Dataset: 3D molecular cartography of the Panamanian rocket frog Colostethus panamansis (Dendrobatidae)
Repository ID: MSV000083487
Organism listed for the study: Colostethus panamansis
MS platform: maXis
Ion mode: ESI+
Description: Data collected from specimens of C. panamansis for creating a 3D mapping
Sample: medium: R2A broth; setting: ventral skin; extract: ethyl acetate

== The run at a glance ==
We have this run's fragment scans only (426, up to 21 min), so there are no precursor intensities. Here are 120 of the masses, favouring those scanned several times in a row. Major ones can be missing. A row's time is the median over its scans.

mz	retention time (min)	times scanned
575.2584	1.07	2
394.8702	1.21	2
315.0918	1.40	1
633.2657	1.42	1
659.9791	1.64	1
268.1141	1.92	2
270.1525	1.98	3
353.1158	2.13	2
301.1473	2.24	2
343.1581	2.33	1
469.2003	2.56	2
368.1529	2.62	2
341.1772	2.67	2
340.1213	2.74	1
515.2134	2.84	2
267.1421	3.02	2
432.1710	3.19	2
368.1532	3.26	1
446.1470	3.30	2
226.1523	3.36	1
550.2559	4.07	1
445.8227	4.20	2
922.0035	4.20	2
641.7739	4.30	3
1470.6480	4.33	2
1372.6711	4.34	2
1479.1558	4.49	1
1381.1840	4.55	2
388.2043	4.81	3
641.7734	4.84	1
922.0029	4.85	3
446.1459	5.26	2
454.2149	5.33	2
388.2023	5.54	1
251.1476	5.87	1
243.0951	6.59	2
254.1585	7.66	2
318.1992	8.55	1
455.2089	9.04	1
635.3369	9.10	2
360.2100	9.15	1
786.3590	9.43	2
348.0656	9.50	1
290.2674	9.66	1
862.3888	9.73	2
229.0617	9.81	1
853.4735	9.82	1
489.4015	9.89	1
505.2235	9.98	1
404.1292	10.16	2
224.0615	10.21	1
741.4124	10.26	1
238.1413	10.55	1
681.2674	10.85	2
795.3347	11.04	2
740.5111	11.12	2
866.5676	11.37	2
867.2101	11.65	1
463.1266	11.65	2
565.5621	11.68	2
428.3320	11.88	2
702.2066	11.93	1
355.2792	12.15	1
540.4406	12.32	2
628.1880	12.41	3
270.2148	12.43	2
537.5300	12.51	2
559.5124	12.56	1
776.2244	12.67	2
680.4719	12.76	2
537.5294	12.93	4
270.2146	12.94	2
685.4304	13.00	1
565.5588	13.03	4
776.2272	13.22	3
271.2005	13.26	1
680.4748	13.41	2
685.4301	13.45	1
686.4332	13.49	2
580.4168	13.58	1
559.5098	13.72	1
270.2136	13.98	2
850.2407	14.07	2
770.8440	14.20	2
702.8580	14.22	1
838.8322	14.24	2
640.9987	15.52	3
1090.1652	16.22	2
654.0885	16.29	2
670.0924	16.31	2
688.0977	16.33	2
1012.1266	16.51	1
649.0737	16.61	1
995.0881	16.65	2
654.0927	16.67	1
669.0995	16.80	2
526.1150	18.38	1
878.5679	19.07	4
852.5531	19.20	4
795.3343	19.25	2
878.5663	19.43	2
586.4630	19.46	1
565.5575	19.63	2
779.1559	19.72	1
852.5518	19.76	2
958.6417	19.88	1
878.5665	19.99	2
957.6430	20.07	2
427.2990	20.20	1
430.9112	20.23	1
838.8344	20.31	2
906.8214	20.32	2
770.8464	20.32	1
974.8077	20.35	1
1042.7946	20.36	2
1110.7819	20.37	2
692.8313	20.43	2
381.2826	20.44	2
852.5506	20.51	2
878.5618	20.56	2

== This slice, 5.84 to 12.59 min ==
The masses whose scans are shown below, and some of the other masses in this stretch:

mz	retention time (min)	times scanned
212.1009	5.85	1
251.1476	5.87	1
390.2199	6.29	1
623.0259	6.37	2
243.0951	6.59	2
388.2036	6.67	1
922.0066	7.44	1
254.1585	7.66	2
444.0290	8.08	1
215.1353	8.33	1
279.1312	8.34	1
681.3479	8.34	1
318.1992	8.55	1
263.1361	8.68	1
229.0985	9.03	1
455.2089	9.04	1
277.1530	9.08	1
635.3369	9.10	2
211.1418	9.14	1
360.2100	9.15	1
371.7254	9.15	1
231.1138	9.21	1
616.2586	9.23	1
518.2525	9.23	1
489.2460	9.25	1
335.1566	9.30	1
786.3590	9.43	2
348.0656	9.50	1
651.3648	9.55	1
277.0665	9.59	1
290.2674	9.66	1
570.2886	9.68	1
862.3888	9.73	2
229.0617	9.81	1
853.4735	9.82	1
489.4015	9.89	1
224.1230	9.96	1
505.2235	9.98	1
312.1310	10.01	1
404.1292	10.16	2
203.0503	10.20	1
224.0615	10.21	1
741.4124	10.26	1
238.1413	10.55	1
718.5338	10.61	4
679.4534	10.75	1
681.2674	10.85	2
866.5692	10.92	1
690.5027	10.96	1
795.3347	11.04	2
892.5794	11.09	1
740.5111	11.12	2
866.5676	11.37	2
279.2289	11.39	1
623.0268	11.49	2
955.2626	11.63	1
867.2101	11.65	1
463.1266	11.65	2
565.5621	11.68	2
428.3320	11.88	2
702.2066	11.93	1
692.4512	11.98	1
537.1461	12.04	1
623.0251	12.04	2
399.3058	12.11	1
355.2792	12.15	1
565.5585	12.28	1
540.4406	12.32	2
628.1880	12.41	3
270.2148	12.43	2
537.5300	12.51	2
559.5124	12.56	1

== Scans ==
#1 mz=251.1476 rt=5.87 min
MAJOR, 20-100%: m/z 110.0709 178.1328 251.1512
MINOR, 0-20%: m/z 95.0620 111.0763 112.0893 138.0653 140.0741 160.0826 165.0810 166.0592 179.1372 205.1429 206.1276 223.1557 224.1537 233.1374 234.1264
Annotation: Composition C12H19N4O2+; not identified further. Estimated probability 1.00.
Annotated peaks: 95.0620: C5H7N2+; 110.0709: C5H8N3+; 166.0592: C7H8N3O2+ (loss of C5H11N); 178.1328: C10H16N3+ (loss of C2H3NO2); 223.1557: C11H19N4O+ (loss of CO); 233.1374: C12H17N4O+ (loss of H2O); 234.1264: C12H16N3O2+ (loss of NH3); 251.1512: C12H19N4O2+ precursor

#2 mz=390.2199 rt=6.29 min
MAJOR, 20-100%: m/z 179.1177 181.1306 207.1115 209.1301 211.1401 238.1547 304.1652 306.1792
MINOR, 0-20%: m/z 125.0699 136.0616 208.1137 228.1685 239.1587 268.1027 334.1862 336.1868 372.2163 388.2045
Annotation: Neutral losses: 3 H2O to 336.1868, C6H10O5 to 228.1685.

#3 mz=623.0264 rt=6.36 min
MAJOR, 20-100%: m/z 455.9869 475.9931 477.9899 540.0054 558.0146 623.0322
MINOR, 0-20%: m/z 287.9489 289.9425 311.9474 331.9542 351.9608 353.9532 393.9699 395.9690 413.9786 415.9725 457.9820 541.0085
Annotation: Reads as inorganic or metal-containing ion. Estimated probability 0.80.

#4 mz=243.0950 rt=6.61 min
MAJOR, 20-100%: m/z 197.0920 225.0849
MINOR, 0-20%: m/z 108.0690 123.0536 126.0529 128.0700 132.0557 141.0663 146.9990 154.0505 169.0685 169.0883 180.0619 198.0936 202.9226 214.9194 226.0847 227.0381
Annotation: Likely formula C10H14N2O5 ([M+H]+, ion C10H15N2O5+). Estimated probability 0.93.
Annotated peaks: 123.0536: C6H7N2O+; 141.0663: C6H9N2O2+; 197.0920: C9H13N2O3+ (loss of CH2O2); 225.0849: C10H13N2O4+ (loss of H2O)
Chance of each structure for C10H14N2O5 [M+H]+: O=C(O)CCC1NC(=O)C2CC(O)CN2C1=O (in silico) (0.13); O=C(O)C(O)CC1NC(=O)C2CCCN2C1=O (in silico) (0.03); something else (0.84)

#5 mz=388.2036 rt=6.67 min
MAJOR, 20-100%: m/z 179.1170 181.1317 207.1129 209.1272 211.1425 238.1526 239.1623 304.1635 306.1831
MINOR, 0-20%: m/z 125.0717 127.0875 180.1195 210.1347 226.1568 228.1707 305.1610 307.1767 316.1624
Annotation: Formula only (level 4): C21H26FN3O3, [M+H]+.
Annotated peaks: 127.0875: C6H11N2O+; 181.1317: C10H17N2O+; 211.1425: C11H19N2O2+; 228.1707: C11H22N3O2+; 238.1526: C12H20N3O2+; 239.1623: C14H23O3+; 304.1635: C16H22N3O3+ (loss of C5H5F); 316.1624: C17H22N3O3+ (loss of C4H5F)

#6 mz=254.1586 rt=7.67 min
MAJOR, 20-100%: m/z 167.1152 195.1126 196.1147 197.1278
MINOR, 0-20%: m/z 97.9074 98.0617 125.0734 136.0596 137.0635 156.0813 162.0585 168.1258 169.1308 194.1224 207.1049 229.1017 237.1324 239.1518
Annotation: Tentatively Verpacamide A, NC(N)=NCCCC1NC(=O)C2CCCN2C1=O or a related isomer (C11H19N5O2, [M+H]+). Estimated probability 0.59.
Annotated peaks: 98.0617: C5H8NO+; 195.1126: C10H15N2O2+ (loss of CH5N3); 197.1278: C10H17N2O2+ (loss of CH3N3)

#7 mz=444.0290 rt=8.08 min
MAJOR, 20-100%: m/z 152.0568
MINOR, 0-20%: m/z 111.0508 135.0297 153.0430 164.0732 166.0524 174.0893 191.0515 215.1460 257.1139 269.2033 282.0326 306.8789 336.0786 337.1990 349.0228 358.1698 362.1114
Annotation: Ion formula probably C10H16N5O11P2+. Estimated probability 0.88.
Chance of each structure for C10H15N5O11P2 [M+H]+: Guanosine diphosphate, Nc1nc(=O)c2ncn(C3OC(COP(=O)(O)OP(=O)(O)O)C(O)C3O)c2[nH]1 (0.26); something else (0.74)

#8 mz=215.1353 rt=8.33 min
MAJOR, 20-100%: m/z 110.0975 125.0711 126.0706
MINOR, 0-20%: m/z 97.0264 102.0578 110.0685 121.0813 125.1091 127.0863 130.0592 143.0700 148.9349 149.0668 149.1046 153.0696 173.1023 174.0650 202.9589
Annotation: Fragments with one fitting formula: 125.1091 C7H13N2+, 110.0975 C7H12N+.

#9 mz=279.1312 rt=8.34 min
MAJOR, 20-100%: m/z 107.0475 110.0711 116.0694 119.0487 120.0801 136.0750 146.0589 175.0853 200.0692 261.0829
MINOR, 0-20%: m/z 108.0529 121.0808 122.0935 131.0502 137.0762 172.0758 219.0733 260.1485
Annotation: Fragments with one fitting formula: 116.0694 C5H10NO2+.

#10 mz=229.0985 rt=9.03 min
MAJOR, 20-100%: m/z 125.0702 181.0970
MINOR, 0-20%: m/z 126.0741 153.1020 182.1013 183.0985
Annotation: Tentatively cyclo(methionylpropyl), CSCCC1NC(=O)C2CCCN2C1=O or a related isomer (C10H16N2O2S, [M+H]+). Estimated probability 0.60.
Annotated peaks: 125.0702: C6H9N2O+; 153.1020: C8H13N2O+ (loss of C2H4OS); 181.0970: C9H13N2O2+ (loss of CH4S)

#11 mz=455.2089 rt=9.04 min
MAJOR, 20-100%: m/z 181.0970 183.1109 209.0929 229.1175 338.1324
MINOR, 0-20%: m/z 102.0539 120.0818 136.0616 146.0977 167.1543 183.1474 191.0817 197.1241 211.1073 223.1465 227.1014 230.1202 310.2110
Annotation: Fragments with one fitting formula: 102.0539 C4H8NO2+.

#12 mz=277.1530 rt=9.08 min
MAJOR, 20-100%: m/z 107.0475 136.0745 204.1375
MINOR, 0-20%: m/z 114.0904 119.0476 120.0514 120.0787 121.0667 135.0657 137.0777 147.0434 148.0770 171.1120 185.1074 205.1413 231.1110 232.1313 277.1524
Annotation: Composition C15H21N2O3+; not identified further. Estimated probability 1.00. Class: Carboxylic acids and derivatives.
Annotated peaks: 107.0475: C7H7O+; 114.0904: C6H12NO+; 119.0476: C8H7O+; 121.0667: C8H9O+; 136.0745: C8H10NO+; 147.0434: C9H7O2+; 148.0770: C9H10NO+; 171.1120: C8H15N2O2+; 185.1074: C12H13N2+ (loss of C3H8O3); 204.1375: C13H18NO+ (loss of C2H3NO2); 231.1110: C13H15N2O2+ (loss of C2H6O); 232.1313: C14H18NO2+ (loss of CH3NO); 277.1524: C15H21N2O3+ precursor

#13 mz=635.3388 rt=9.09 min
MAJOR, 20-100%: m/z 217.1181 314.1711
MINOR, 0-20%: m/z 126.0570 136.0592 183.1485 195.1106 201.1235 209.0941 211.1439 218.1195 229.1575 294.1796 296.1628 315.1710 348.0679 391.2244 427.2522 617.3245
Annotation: Likely formula C30H46N6O9 ([M+H]+, ion C30H47N6O9+). Estimated probability 0.89.
Annotated peaks: 183.1485: C10H19N2O+; 201.1235: C9H17N2O3+; 211.1439: C11H19N2O2+; 229.1575: C16H21O+; 314.1711: C14H24N3O5+; 617.3245: C30H45N6O8+ (loss of H2O)
Chance of each structure for C30H46N6O9 [M+H]+: CC(C)CC(NC(=O)C1CCCN1C(=O)C1CCC(=O)N1)C(=O)N1CCCC1C(=O)N1CCCC1C(=O)NC(C(=O)O)C(C)O (in silico) (0.13); CCC(C)C(NC(=O)C1CCCN1C(=O)C1CCC(=O)N1)C(=O)N1CCCC1C(=O)N1CCCC1C(=O)NC(C(=O)O)C(C)O (in silico) (0.03); something else (0.84)

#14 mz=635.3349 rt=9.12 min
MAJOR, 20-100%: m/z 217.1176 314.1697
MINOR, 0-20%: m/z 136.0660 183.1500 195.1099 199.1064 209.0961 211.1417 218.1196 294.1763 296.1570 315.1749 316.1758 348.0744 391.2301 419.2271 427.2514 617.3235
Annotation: Likely formula C30H46N6O9 ([M+H]+, ion C30H47N6O9+). Estimated probability 0.91.
Annotated peaks: 183.1500: C10H19N2O+; 195.1099: C5H15N4O4+; 294.1763: C10H24N5O5+
Chance of each structure for C30H46N6O9 [M+H]+: CC(C)CC(NC(=O)C1CCCN1C(=O)C1CCC(=O)N1)C(=O)N1CCCC1C(=O)N1CCCC1C(=O)NC(C(=O)O)C(C)O (in silico) (0.13); CCC(C)C(NC(=O)C1CCCN1C(=O)C1CCC(=O)N1)C(=O)N1CCCC1C(=O)N1CCCC1C(=O)NC(C(=O)O)C(C)O (in silico) (0.03); something else (0.84)

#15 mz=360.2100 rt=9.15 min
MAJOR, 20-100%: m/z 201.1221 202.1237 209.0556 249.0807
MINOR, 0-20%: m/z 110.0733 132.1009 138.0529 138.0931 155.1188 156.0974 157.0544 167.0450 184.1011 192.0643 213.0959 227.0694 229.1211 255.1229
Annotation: Ion formula probably C16H30N3O6+. The call may need more than this one scan. Estimated probability 0.64.
Annotated peaks: 132.1009: C6H14NO2+; 138.0931: C8H12NO+; 155.1188: C8H15N2O+; 167.0450: C7H7N2O3+; 192.0643: C10H10NO3+; 201.1221: C9H17N2O3+; 229.1211: C15H17O2+; 255.1229: C13H19O5+
Chance of each structure for C16H29N3O6 [M+H]+: Leu-Leu-Asp, CC(C)CC(N)C(=O)NC(CC(C)C)C(=O)NC(CC(=O)O)C(=O)O (0.06); Ile-Ile-Asp, CCC(C)C(N)C(=O)NC(C(=O)NC(CC(=O)O)C(=O)O)C(C)CC (0.06); Leu-Ile-Asp, CCC(C)C(NC(=O)C(N)CC(C)C)C(=O)NC(CC(=O)O)C(=O)O (0.05); Ile-Leu-Asp, CCC(C)C(N)C(=O)NC(CC(C)C)C(=O)NC(CC(=O)O)C(=O)O (0.05); something else (0.78)

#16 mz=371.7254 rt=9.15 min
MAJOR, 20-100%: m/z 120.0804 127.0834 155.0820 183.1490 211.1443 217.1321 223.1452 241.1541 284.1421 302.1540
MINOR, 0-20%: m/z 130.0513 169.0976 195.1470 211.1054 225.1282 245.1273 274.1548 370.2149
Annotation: Unknown.

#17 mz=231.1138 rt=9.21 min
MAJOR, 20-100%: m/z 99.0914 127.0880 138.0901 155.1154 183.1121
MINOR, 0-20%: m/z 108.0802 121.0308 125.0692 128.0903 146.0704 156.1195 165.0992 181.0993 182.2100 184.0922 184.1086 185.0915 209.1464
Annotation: Neutral losses: CH4S to 183.1121. Fragments with one fitting formula: 99.0914 C5H11N2+.

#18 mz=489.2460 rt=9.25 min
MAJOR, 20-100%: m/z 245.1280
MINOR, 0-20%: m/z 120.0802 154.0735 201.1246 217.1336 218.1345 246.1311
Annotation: Composition C28H33N4O4+; not identified further. Estimated probability 0.98. Class: Carboxylic acids and derivatives.
Annotated peaks: 120.0802: C8H10N+; 201.1246: C9H17N2O3+; 217.1336: C13H17N2O+; 245.1280: C14H17N2O2+

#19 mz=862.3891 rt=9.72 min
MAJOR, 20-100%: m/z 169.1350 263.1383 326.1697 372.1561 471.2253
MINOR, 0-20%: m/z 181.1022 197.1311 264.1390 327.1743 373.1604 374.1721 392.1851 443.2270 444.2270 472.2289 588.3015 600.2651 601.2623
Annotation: Likely formula C43H55N7O12 ([M+H]+, ion C43H56N7O12+). Estimated probability 0.79.
Annotated peaks: 169.1350: C9H17N2O+; 181.1022: C14H13+; 197.1311: C15H17+; 263.1383: C14H19N2O3+

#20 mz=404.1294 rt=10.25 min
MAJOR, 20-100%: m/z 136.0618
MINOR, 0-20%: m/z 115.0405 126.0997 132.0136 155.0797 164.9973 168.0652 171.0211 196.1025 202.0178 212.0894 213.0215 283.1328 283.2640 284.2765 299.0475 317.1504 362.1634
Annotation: Ranked ion formulas (unconfirmed): C19H22N3O5S+ 0.11.

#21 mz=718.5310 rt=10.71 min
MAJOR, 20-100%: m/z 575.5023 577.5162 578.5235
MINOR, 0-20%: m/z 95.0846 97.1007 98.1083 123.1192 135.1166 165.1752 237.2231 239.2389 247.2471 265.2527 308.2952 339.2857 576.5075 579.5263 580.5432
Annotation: Likely formula C39H76NO8P ([M+H]+, ion C39H77NO8P+). A better scan would help confirm this. Estimated probability 0.91.
Annotated peaks: 97.1007: C7H13+; 135.1166: C10H15+; 239.2389: C16H31O+; 265.2527: C18H33O+; 308.2952: C20H38NO+; 339.2857: C21H39O3+; 575.5023: C37H67O4+; 576.5075: C33H71NO4P+; 577.5162: C37H69O4+; 578.5235: C33H73NO4P+

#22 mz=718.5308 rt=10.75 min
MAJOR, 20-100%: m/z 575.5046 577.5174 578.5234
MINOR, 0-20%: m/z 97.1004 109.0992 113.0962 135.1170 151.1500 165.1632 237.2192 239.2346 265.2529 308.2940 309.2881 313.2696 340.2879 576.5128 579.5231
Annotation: Likely formula C39H76NO8P ([M+H]+, ion C39H77NO8P+). Estimated probability 0.96.
Annotated peaks: 237.2192: C16H29O+; 239.2346: C16H31O+; 265.2529: C18H33O+; 308.2940: C20H38NO+; 575.5046: C37H67O4+; 576.5128: C33H71NO4P+; 577.5174: C37H69O4+

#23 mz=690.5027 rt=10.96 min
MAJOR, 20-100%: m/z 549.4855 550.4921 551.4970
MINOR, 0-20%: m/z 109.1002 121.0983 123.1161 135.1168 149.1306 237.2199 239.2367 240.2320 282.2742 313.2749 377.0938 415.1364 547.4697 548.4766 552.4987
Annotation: Likely formula C37H72NO8P ([M+H]+, ion C37H73NO8P+). Estimated probability 0.92.
Annotated peaks: 109.1002: C8H13+; 123.1161: C9H15+; 237.2199: C16H29O+; 239.2367: C16H31O+; 240.2320: C15H30NO+; 548.4766: C31H67NO4P+; 549.4855: C35H65O4+; 550.4921: C31H69NO4P+

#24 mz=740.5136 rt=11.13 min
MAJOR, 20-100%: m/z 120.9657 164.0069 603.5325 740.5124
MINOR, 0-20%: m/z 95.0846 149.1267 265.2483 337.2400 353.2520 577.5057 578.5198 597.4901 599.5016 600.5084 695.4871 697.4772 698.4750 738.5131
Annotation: Fragments with one fitting formula: 149.1267 C6H17N2O2+.

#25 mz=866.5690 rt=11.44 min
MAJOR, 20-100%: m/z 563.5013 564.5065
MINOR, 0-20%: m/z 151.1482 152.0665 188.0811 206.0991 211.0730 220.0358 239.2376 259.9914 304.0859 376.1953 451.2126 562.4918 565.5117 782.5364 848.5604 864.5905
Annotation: Ion formula probably C44H85NO13P+. Estimated probability 0.66.
Annotated peaks: 151.1482: C11H19+; 220.0358: C7H11NO5P+; 239.2376: C16H31O+; 562.4918: C32H69NO4P+; 848.5604: C44H83NO12P+ (loss of H2O)

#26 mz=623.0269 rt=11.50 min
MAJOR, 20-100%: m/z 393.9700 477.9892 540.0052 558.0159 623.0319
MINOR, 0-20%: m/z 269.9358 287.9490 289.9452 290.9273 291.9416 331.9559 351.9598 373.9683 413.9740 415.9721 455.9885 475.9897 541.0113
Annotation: Reads as inorganic or metal-containing ion. Estimated probability 0.80.

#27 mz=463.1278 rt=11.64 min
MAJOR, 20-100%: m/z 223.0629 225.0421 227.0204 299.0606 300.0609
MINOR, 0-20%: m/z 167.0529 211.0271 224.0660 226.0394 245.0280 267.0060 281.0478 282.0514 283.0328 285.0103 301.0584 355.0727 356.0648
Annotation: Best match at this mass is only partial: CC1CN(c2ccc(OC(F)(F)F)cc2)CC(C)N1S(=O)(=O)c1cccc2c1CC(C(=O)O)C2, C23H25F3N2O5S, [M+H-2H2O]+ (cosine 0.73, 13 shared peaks).

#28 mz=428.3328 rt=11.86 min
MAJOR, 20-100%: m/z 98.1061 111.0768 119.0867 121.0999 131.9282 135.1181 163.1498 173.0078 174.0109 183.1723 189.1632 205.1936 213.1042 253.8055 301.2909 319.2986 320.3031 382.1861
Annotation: Fragments with one fitting formula: 163.1498 C12H19+, 135.1181 C10H15+.

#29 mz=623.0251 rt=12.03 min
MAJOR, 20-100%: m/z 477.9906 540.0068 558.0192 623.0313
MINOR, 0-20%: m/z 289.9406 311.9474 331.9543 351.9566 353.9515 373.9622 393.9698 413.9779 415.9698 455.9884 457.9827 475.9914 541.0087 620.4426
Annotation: Reads as inorganic or metal-containing ion. Estimated probability 0.80.

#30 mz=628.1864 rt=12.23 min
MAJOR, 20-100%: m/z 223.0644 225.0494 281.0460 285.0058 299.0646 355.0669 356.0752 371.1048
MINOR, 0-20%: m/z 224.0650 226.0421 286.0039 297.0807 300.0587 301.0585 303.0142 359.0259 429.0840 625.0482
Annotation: Composition C27H34NO16+; not identified further. Estimated probability 1.00.
Annotated peaks: 281.0460: C16H9O5+; 286.0039: C6H8NO12+; 297.0807: C10H17O10+; 300.0587: C8H14NO11+; 355.0669: C15H15O10+; 356.0752: C18H14NO7+; 359.0259: C13H11O12+; 429.0840: C14H21O15+

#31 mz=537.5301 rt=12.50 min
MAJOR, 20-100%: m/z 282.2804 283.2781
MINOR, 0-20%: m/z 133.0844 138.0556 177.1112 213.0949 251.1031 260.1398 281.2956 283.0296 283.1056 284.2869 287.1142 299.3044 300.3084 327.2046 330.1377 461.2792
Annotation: Tentatively N-[2-(hexadecanoylamino)ethyl]hexadecanamide, CCCCCCCCCCCCCCCC(=O)NCCNC(=O)CCCCCCCCCCCCCCC or a related isomer (C34H68N2O2, [M+H]+). Estimated probability 0.52.
Annotated peaks: 281.2956: C18H37N2+; 282.2804: C18H36NO+; 299.3044: C18H39N2O+
Chance of each structure for C34H68N2O2 [M+H]+: N-[2-(hexadecanoylamino)ethyl]hexadecanamide, CCCCCCCCCCCCCCCC(=O)NCCNC(=O)CCCCCCCCCCCCCCC (0.49); something else (0.51)

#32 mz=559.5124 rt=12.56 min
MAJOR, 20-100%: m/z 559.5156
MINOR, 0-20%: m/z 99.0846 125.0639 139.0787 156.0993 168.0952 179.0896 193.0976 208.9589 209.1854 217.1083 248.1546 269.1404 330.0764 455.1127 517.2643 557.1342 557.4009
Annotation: Comes out with scan 31, and together they fit one molecule, C34H68N2O2, as [M+H]+ there and [M+Na]+ here. That would make the ion C34H68N2NaO2+.

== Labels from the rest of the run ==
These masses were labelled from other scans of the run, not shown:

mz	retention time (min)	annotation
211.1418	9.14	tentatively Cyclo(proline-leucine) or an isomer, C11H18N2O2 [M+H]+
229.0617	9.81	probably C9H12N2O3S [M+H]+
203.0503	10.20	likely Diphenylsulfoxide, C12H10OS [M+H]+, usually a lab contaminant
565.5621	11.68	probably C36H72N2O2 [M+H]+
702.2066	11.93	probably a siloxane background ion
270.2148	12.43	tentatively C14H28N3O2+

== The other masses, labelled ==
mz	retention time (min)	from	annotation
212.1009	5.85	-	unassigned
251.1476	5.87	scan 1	C12H19N4O2+
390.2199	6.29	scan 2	unassigned
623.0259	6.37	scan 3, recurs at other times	probably an inorganic or metal-containing ion (perhaps background, or a peak's tail)
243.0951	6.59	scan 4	probably C10H14N2O5 [M+H]+
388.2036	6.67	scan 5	probably C21H26FN3O3 [M+H]+
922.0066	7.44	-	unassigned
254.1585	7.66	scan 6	tentatively Verpacamide A or an isomer, C11H19N5O2 [M+H]+
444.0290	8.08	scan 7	tentatively C10H16N5O11P2+
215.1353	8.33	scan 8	unassigned
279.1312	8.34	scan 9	unassigned
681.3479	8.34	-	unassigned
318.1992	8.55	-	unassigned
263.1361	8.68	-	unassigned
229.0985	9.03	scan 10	tentatively cyclo(methionylpropyl) or an isomer, C10H16N2O2S [M+H]+
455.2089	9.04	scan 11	unassigned
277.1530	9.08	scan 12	C15H21N2O3+
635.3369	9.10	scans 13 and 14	probably C30H46N6O9 [M+H]+
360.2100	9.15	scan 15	tentatively C16H30N3O6+
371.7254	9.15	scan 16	unassigned
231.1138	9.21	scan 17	unassigned
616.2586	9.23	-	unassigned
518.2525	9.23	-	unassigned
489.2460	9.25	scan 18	C28H33N4O4+
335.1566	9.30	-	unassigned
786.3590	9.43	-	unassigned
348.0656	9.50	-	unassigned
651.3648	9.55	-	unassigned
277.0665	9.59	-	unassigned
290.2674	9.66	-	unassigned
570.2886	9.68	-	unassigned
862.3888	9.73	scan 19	probably C43H55N7O12 [M+H]+
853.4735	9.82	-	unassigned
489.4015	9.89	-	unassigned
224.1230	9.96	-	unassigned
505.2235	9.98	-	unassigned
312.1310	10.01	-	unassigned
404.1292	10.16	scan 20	unassigned
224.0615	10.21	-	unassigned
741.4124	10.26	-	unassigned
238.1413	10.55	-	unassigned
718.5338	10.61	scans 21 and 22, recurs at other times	probably C39H76NO8P [M+H]+ (perhaps background, or a peak's tail)
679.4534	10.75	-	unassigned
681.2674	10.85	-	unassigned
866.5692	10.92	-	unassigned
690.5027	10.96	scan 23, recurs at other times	probably C37H72NO8P [M+H]+ (perhaps background, or a peak's tail)
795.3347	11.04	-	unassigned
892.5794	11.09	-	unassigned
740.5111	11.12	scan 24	unassigned
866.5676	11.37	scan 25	tentatively C44H85NO13P+
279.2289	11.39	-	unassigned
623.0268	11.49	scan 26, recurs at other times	probably an inorganic or metal-containing ion (perhaps background, or a peak's tail)
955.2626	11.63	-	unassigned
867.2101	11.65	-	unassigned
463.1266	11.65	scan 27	unassigned
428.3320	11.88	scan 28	unassigned
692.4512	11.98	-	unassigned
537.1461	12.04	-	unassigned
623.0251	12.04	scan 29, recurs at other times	probably an inorganic or metal-containing ion (perhaps background, or a peak's tail)
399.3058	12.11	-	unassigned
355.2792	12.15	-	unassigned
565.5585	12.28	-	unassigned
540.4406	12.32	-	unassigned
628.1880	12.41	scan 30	C27H34NO16+
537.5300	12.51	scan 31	tentatively N-[2-(hexadecanoylamino)ethyl]hexadecanamide or an isomer, C34H68N2O2 [M+H]+, usually a lab contaminant
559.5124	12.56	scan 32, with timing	probably [M+Na]+ of the molecule that gives 537.5300 (tentatively N-[2-(hexadecanoylamino)ethyl]hexadecanamide or an isomer), usually a lab contaminant

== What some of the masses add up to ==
- At 12.51 min, 2 masses probably come from one molecule, tentatively N-[2-(hexadecanoylamino)ethyl]hexadecanamide or an isomer (C34H68N2O2), usually a lab contaminant: 537.5300 [M+H]+ and 559.5124 [M+Na]+.